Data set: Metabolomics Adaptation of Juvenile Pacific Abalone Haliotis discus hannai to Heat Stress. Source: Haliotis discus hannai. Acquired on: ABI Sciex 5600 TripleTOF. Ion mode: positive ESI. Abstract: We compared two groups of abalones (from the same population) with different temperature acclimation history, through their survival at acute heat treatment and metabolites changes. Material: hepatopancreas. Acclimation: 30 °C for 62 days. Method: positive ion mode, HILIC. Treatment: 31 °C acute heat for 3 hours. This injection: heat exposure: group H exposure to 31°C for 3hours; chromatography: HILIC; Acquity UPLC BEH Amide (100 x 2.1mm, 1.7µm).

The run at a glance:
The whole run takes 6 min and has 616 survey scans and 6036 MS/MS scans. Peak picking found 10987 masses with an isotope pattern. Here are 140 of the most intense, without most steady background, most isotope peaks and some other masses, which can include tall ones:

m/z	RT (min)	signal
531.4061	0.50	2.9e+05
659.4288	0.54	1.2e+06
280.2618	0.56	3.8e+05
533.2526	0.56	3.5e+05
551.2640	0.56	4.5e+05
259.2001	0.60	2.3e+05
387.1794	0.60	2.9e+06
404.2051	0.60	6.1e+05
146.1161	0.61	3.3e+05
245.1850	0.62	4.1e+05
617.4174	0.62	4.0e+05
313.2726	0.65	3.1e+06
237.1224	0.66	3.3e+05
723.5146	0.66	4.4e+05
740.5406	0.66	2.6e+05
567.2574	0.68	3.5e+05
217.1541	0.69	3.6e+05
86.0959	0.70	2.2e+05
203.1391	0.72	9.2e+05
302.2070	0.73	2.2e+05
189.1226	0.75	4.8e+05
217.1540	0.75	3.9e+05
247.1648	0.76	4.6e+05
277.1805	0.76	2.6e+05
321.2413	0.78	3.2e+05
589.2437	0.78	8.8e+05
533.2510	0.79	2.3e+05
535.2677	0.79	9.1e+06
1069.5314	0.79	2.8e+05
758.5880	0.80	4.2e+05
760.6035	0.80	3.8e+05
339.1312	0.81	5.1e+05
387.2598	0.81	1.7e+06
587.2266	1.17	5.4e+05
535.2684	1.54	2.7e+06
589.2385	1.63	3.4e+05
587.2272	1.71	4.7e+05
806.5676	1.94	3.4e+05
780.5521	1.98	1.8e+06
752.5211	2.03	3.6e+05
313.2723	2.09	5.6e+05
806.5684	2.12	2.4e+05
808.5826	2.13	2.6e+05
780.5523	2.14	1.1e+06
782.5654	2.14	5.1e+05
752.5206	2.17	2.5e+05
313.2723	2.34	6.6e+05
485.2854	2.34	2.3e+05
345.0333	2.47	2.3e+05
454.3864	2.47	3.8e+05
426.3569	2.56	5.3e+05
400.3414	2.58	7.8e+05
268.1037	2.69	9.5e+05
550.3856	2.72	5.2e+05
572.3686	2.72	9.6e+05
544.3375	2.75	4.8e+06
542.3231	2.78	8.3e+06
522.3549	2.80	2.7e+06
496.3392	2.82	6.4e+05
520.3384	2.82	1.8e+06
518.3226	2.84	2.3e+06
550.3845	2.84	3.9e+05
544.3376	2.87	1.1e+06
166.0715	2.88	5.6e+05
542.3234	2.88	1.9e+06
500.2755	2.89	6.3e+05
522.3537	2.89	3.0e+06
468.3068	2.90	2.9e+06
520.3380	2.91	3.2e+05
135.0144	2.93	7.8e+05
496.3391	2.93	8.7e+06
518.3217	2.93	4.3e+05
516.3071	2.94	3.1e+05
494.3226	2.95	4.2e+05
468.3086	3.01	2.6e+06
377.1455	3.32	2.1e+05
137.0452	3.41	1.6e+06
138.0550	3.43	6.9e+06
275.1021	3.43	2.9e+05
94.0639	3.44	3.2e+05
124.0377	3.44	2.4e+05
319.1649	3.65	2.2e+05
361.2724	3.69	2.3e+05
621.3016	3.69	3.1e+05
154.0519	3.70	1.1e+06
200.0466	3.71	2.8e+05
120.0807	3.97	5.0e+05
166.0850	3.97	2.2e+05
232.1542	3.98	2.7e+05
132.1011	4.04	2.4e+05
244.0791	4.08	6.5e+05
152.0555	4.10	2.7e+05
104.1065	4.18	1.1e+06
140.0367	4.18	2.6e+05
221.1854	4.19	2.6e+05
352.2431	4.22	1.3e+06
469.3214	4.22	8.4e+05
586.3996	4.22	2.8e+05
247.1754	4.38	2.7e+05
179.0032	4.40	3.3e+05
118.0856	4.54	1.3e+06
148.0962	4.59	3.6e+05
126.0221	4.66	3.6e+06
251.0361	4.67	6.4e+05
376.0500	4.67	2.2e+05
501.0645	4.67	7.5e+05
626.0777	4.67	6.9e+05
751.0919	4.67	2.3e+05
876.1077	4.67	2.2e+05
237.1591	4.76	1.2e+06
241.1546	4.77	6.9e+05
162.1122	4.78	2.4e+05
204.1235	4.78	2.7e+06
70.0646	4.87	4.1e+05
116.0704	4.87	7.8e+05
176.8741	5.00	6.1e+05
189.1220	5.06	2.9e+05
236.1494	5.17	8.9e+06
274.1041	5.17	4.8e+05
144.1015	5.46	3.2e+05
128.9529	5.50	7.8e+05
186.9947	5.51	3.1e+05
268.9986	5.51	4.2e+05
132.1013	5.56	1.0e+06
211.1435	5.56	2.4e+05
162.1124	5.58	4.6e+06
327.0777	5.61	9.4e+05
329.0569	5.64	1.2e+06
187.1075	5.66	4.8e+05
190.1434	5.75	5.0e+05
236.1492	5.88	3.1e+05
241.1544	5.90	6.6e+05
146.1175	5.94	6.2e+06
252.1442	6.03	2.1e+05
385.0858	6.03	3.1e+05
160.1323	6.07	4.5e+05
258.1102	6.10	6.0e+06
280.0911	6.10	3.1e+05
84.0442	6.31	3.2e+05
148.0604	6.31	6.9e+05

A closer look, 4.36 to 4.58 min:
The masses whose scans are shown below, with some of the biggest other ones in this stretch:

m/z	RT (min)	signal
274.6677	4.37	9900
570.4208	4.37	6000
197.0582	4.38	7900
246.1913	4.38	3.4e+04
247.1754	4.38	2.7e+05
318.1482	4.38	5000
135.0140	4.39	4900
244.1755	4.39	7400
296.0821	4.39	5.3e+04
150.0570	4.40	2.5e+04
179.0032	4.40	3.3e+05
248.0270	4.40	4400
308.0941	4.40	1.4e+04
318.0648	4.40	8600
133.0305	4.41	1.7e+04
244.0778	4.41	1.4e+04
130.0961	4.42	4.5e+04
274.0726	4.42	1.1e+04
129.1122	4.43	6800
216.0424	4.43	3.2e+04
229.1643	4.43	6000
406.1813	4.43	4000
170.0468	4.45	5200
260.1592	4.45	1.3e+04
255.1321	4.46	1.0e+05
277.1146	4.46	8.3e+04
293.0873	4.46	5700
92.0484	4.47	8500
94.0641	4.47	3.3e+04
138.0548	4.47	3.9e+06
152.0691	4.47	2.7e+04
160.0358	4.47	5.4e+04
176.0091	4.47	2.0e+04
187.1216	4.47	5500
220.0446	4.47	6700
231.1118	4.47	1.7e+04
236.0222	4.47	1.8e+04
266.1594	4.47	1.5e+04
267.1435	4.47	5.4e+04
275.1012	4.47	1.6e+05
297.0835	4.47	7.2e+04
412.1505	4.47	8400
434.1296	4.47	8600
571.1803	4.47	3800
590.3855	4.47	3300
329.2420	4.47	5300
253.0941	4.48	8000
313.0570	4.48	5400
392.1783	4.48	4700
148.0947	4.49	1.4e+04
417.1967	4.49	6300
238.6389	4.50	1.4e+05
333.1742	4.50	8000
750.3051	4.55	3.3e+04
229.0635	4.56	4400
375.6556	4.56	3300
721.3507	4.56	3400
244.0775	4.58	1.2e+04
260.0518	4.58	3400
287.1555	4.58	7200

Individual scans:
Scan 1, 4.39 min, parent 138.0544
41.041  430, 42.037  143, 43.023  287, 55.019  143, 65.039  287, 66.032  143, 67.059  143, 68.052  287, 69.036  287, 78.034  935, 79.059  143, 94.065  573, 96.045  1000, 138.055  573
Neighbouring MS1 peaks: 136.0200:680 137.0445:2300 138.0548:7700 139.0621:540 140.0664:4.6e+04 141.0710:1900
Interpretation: The ion is C7H8NO2+.

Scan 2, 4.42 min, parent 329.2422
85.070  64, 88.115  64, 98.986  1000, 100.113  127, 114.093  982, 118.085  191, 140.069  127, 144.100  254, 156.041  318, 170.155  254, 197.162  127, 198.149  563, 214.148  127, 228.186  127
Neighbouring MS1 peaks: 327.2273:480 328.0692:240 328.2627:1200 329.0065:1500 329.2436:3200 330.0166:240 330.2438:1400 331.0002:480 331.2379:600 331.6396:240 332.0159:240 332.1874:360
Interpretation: Tentative composition C17H33N2O4+. The call may need more than this one scan. Estimated probability 0.70.
Peak assignments:
- 100.113: C6H14N+
- 114.093: C6H12NO+
- 170.155: C10H20NO+ (C7H13NO3 lost)
- 198.149: C11H20NO2+ (C6H13NO2 lost)

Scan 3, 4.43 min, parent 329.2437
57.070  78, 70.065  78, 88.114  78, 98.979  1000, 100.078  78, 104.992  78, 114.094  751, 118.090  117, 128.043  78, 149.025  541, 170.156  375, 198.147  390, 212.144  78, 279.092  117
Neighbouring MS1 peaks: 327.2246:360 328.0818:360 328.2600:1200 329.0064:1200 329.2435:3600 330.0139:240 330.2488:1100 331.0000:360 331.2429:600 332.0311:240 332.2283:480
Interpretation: Tentative composition C17H33N2O4+. The call may need more than this one scan. Some main peaks are unassigned, so the spectrum may be mixed.

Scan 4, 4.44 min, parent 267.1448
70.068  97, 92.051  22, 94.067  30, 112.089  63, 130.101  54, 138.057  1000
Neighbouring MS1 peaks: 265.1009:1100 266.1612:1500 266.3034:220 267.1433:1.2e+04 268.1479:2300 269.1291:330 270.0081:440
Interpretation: Tentative formulas, best first: C12H19N4O3+, score 0.72. The first would be C12H18N4O3 as [M+H]+. Assuming C12H19N4O3+: fragments: 138.057 C7H8NO2+, 112.089 C5H10N3+. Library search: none.

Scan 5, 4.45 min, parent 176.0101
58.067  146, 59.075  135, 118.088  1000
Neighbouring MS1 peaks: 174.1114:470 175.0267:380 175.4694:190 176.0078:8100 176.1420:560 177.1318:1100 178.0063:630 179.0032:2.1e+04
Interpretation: Appears at about the same time as scan 1, and the two masses fit one molecule, C7H7NO2, as [M+H]+ there and [M+K]+ here. That would make the ion C7H7KNO2+.

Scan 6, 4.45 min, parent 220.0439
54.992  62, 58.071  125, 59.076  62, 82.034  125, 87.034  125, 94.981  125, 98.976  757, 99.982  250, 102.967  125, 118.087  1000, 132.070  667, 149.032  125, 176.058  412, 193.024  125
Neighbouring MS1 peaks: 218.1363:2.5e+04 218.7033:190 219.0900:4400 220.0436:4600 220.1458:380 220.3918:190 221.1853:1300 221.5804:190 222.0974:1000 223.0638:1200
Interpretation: Formula: undetermined. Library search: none.

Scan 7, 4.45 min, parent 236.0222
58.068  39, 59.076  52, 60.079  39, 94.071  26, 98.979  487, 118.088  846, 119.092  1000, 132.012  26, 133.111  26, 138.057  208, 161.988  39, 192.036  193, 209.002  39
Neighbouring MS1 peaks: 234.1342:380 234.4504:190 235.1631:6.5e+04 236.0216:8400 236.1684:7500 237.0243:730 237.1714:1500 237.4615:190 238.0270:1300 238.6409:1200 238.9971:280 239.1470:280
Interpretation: Mass differences fit CO2 to 192.036. Formula: undetermined. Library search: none.

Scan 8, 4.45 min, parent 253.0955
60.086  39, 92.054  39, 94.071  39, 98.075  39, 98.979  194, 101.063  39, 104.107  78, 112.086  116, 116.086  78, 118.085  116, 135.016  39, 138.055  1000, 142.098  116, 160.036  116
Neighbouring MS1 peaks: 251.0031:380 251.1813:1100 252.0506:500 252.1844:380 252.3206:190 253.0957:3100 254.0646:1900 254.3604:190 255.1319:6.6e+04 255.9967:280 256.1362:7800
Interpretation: Likely formula C13H14N2O2 ([M+Na]+, ion C13H14N2NaO2+). Another ion of the same compound would help confirm this. Estimated probability 0.74.

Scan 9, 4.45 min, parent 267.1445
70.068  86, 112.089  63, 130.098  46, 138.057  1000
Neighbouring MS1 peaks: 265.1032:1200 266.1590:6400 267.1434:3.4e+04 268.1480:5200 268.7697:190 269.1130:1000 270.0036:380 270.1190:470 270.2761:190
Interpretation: Tentative formulas, best first: C12H19N4O3+, score 0.67. The first would be C12H18N4O3 as [M+H]+. Assuming C12H19N4O3+: fragment formulas: 138.057 C7H8NO2+, 130.098 C5H12N3O+, 112.089 C5H10N3+. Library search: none.

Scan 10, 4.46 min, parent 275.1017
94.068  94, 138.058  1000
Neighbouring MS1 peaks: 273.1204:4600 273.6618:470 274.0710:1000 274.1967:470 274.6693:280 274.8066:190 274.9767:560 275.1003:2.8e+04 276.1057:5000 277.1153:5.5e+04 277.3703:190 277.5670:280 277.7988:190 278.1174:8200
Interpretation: Comes out with scan 1, and together they fit one molecule, C7H7NO2, as [M+H]+ there and [2M+H]+ here. So this ion is probably C14H15N2O4+.

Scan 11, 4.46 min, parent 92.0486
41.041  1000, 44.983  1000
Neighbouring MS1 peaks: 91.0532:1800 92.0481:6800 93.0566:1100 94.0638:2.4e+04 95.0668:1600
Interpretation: Tentative composition C6H6N+. May be an in-source fragment. Some main peaks are unassigned, so the spectrum may be mixed.

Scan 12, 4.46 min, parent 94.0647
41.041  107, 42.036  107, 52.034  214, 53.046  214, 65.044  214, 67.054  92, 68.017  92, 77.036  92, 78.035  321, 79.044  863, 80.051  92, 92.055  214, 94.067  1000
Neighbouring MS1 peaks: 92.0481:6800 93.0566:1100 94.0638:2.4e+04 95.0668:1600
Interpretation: Elutes with scan 1, whose fragments include this mass, so it may be a piece broken off in the ion source. Without that clue: The ion is C6H8N+. This scan alone may not settle the call. Estimated probability 0.97.
Peak assignments:
- 67.054: C5H7+ (HCN lost)
- 78.035: C5H4N+ (CH4 lost)
- 80.051: C5H6N+ (CH2 lost)
- 94.067: C6H8N+ precursor

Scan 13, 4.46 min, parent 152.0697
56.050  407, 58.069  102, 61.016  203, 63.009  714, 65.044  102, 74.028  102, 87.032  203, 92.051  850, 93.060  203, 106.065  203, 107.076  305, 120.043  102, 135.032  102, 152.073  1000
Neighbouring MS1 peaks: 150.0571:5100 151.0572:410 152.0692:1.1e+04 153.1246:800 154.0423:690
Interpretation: Mass differences fit CH2O2 to 106.065. By mass alone: 56.050 C3H6N+. Formula: undetermined. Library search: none.

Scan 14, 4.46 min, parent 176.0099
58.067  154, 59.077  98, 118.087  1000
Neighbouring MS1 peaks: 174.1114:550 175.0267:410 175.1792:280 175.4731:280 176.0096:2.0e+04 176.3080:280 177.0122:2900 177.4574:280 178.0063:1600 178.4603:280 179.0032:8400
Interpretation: Elutes with scan 1, and together they fit one molecule, C7H7NO2, as [M+H]+ there and [M+K]+ here. That would make the ion C7H7KNO2+.

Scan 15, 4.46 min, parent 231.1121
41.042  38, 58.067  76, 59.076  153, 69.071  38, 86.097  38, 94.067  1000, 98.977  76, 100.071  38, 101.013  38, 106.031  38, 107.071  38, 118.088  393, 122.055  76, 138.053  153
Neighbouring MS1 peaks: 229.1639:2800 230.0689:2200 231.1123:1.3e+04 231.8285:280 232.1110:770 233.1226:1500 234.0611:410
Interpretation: Elutes with scan 8, and together they fit one molecule, C13H14N2O2, as [M+Na]+ there and [M+H]+ here. The ion is then C13H15N2O2+.
Peak assignments:
- 58.067: C3H8N+ (C10H7NO2 lost)
- 94.067: C6H8N+ (C7H7NO2 lost)

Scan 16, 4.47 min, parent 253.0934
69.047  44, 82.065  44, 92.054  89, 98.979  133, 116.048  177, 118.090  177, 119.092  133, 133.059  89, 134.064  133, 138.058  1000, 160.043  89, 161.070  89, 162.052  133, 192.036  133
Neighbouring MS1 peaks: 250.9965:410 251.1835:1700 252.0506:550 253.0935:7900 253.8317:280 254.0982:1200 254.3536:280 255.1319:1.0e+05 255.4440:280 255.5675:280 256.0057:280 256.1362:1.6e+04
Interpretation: Tentative composition C13H14N2NaO2+. Another ion of the same compound would help confirm this. Some main peaks are unassigned, so the spectrum may be mixed.

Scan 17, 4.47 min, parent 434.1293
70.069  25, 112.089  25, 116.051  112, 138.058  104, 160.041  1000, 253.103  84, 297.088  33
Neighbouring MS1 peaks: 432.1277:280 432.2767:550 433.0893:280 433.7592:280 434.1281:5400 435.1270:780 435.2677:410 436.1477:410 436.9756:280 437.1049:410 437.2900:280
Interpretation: By mass alone: 116.051 C8H6N+. Tentative formulas, best first: C14H26N3NaO9P+, score 0.09. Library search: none.

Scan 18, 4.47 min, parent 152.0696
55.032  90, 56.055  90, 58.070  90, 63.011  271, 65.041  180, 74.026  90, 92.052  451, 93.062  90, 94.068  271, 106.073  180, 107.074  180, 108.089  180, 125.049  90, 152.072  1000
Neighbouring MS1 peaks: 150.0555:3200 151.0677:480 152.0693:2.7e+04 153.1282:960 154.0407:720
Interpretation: Likely formula C8H9NO2 ([M+H]+, ion C8H10NO2+).

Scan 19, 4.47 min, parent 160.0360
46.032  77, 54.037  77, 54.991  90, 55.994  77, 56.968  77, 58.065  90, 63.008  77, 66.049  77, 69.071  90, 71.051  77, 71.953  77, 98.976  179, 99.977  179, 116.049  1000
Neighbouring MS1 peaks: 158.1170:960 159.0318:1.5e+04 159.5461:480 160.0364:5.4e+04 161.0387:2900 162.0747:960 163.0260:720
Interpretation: Comes out with scan 1, and the two masses fit one molecule, C7H7NO2, as [M+H]+ there and [M+Na]+ here. Without that clue: Formula: undetermined. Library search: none.

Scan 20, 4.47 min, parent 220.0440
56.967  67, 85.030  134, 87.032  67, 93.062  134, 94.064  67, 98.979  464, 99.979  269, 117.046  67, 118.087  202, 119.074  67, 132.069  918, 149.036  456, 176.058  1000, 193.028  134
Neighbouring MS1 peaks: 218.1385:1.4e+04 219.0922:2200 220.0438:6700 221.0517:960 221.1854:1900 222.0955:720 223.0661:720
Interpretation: Formula: undetermined. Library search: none.

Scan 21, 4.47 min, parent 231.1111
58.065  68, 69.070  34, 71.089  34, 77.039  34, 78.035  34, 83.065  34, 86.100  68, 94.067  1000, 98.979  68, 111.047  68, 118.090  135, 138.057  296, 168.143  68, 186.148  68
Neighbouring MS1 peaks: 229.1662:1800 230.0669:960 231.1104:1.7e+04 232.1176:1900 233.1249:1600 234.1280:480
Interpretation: Elutes with scan 8, and together they fit one molecule, C13H14N2O2, as [M+Na]+ there and [M+H]+ here. So this ion is probably C13H15N2O2+.
Peak assignments:
- 58.065: C3H8N+ (C10H7NO2 lost)
- 94.067: C6H8N+ (C7H7NO2 lost)
- 138.057: C7H8NO2+ (C6H7N lost)

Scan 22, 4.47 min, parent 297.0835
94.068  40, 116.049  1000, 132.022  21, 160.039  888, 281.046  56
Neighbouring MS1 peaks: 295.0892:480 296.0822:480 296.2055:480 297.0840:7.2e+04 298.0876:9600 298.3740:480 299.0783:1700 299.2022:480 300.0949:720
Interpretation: Elutes with scan 1, and the two masses fit one molecule, C7H7NO2, as [M+H]+ there and [2M+Na]+ here. So this ion is probably C14H14N2NaO4+.

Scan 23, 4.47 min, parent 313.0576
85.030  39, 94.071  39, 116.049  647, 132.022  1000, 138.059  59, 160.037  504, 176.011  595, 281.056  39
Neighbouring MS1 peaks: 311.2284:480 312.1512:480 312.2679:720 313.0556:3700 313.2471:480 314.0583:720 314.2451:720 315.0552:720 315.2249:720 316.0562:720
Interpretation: Comes out with scan 1, and together they fit one molecule, C7H7NO2, as [M+H]+ there and [2M+K]+ here. The ion is then C14H14KN2O4+.
Peak assignments:
- 116.049: C8H6N+ (C6H8KNO4 lost)
- 132.022: C6H7KN+ (C8H7NO4 lost)
- 176.011: C7H7KNO2+ (C7H7NO2 lost)

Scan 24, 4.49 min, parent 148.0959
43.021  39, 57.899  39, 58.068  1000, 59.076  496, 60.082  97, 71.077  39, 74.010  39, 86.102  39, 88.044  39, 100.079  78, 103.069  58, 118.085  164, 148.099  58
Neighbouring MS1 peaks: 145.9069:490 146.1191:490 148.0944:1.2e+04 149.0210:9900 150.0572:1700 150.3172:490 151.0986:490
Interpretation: Tentative composition C6H14NO3+. This scan alone may not settle the call. Some main peaks are unassigned, so the spectrum may be mixed.

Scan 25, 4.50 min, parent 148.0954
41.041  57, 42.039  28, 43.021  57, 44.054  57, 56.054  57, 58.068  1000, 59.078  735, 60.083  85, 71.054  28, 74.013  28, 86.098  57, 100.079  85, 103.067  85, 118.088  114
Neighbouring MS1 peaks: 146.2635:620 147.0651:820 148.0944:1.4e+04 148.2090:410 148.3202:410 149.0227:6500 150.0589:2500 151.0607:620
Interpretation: Tentative composition C6H14NO3+. This scan alone may not settle the call. Some main peaks are unassigned, so the spectrum may be mixed.

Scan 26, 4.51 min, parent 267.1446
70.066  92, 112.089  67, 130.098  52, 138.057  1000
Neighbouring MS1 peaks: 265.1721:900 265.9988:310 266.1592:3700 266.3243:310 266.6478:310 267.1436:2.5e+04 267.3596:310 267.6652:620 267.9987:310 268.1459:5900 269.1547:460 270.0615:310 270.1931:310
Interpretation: Tentative formulas, best first: C12H19N4O3+, score 0.76. The first would be C12H18N4O3 as [M+H]+. Assuming C12H19N4O3+: fragments: 138.057 C7H8NO2+, 130.098 C5H12N3O+, 112.089 C5H10N3+, 70.066 C4H8N+. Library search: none.

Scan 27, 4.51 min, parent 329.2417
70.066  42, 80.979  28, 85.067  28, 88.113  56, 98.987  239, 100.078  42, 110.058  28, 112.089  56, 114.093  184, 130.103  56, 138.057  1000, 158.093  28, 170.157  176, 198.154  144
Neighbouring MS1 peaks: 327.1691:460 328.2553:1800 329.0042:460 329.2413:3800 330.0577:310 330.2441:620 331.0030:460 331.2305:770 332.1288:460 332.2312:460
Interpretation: Tentative composition C17H33N2O4+. The call may need more than this one scan. Estimated probability 0.70.
Peak assignments:
- 70.066: C4H8N+
- 88.113: C5H14N+
- 100.078: C5H10NO+
- 114.093: C6H12NO+
- 138.057: C7H8NO2+
- 170.157: C10H20NO+ (C7H13NO3 lost)

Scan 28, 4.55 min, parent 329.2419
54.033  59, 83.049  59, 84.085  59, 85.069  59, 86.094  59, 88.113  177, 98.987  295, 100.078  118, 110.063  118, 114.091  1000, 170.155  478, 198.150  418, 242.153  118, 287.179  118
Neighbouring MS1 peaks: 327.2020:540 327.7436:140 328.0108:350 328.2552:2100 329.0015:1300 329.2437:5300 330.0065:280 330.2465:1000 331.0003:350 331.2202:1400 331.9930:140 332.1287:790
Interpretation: Tentative composition C17H33N2O4+. The call may need more than this one scan. Estimated probability 0.76.
Peak assignments:
- 54.033: C3H4N+
- 83.049: C5H7O+
- 88.113: C5H14N+
- 100.078: C5H10NO+
- 114.091: C6H12NO+
- 170.155: C10H20NO+ (C7H13NO3 lost)
- 198.150: C11H20NO2+ (C6H13NO2 lost)

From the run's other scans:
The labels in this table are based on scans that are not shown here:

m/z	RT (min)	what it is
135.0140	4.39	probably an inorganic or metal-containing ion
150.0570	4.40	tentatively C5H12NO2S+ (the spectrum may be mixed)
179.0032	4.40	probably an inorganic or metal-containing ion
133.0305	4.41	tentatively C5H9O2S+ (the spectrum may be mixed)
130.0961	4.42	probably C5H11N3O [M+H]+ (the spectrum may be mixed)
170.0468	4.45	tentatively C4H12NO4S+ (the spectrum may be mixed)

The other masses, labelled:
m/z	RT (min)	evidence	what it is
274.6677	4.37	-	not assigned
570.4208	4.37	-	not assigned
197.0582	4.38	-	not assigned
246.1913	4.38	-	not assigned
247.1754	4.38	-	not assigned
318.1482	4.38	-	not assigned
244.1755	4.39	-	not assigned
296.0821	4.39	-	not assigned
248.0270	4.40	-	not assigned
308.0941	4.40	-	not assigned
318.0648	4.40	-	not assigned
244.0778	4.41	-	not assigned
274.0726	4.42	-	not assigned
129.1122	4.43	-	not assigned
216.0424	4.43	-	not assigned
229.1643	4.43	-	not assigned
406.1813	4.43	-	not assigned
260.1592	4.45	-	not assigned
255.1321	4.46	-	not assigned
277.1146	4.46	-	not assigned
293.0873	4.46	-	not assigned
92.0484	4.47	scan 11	tentatively C6H6N+ (the spectrum may be mixed)
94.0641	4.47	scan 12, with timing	C6H8N+, probably an in-source fragment of the molecule that gives 138.0548 (C7H7NO2)
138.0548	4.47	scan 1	probably C7H8NO2+, which with 160.0358, 176.0091, 275.1012, 297.0835, 313.0570 and 94.0641 fits [M+H]+ of C7H7NO2
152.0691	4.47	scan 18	probably C8H9NO2 [M+H]+
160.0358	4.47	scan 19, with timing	probably [M+Na]+ of the molecule that gives 138.0548 (C7H7NO2)
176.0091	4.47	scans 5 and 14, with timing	probably [M+K]+ of the molecule that gives 138.0548 (C7H7NO2)
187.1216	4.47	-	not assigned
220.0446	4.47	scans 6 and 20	not assigned
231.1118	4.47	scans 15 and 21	probably C13H14N2O2 [M+H]+
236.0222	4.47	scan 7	not assigned
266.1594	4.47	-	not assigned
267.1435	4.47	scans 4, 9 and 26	not assigned
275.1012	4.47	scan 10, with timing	probably [2M+H]+ of the molecule that gives 138.0548 (C7H7NO2)
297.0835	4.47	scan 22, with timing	probably [2M+Na]+ of the molecule that gives 138.0548 (C7H7NO2)
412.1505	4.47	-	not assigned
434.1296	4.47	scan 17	not assigned
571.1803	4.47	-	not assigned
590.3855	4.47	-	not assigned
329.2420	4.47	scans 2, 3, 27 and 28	tentatively C17H33N2O4+
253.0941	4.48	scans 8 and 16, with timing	probably [M+Na]+ of the molecule that gives 231.1118 (C13H14N2O2)
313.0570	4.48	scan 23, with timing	probably [2M+K]+ of the molecule that gives 138.0548 (C7H7NO2)
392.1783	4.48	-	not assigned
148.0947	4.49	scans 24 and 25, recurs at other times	tentatively C6H14NO3+ (the spectrum may be mixed) (perhaps background, or a peak's tail)
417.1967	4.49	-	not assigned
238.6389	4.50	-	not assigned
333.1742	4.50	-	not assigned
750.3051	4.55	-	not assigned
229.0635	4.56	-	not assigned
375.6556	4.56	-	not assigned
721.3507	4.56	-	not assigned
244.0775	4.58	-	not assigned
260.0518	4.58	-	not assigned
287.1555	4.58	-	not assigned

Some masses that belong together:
- At 4.47 min, 2 masses probably come from one molecule, C13H14N2O2: 231.1118 [M+H]+ and 253.0941 [M+Na]+.
- At 4.47 min, 7 masses probably come from one molecule, C7H7NO2: 138.0548 [M+H]+, 160.0358 [M+Na]+, 176.0091 [M+K]+, 275.1012 [2M+H]+, 297.0835 [2M+Na]+, 313.0570 [2M+K]+ and 94.0641 fragment.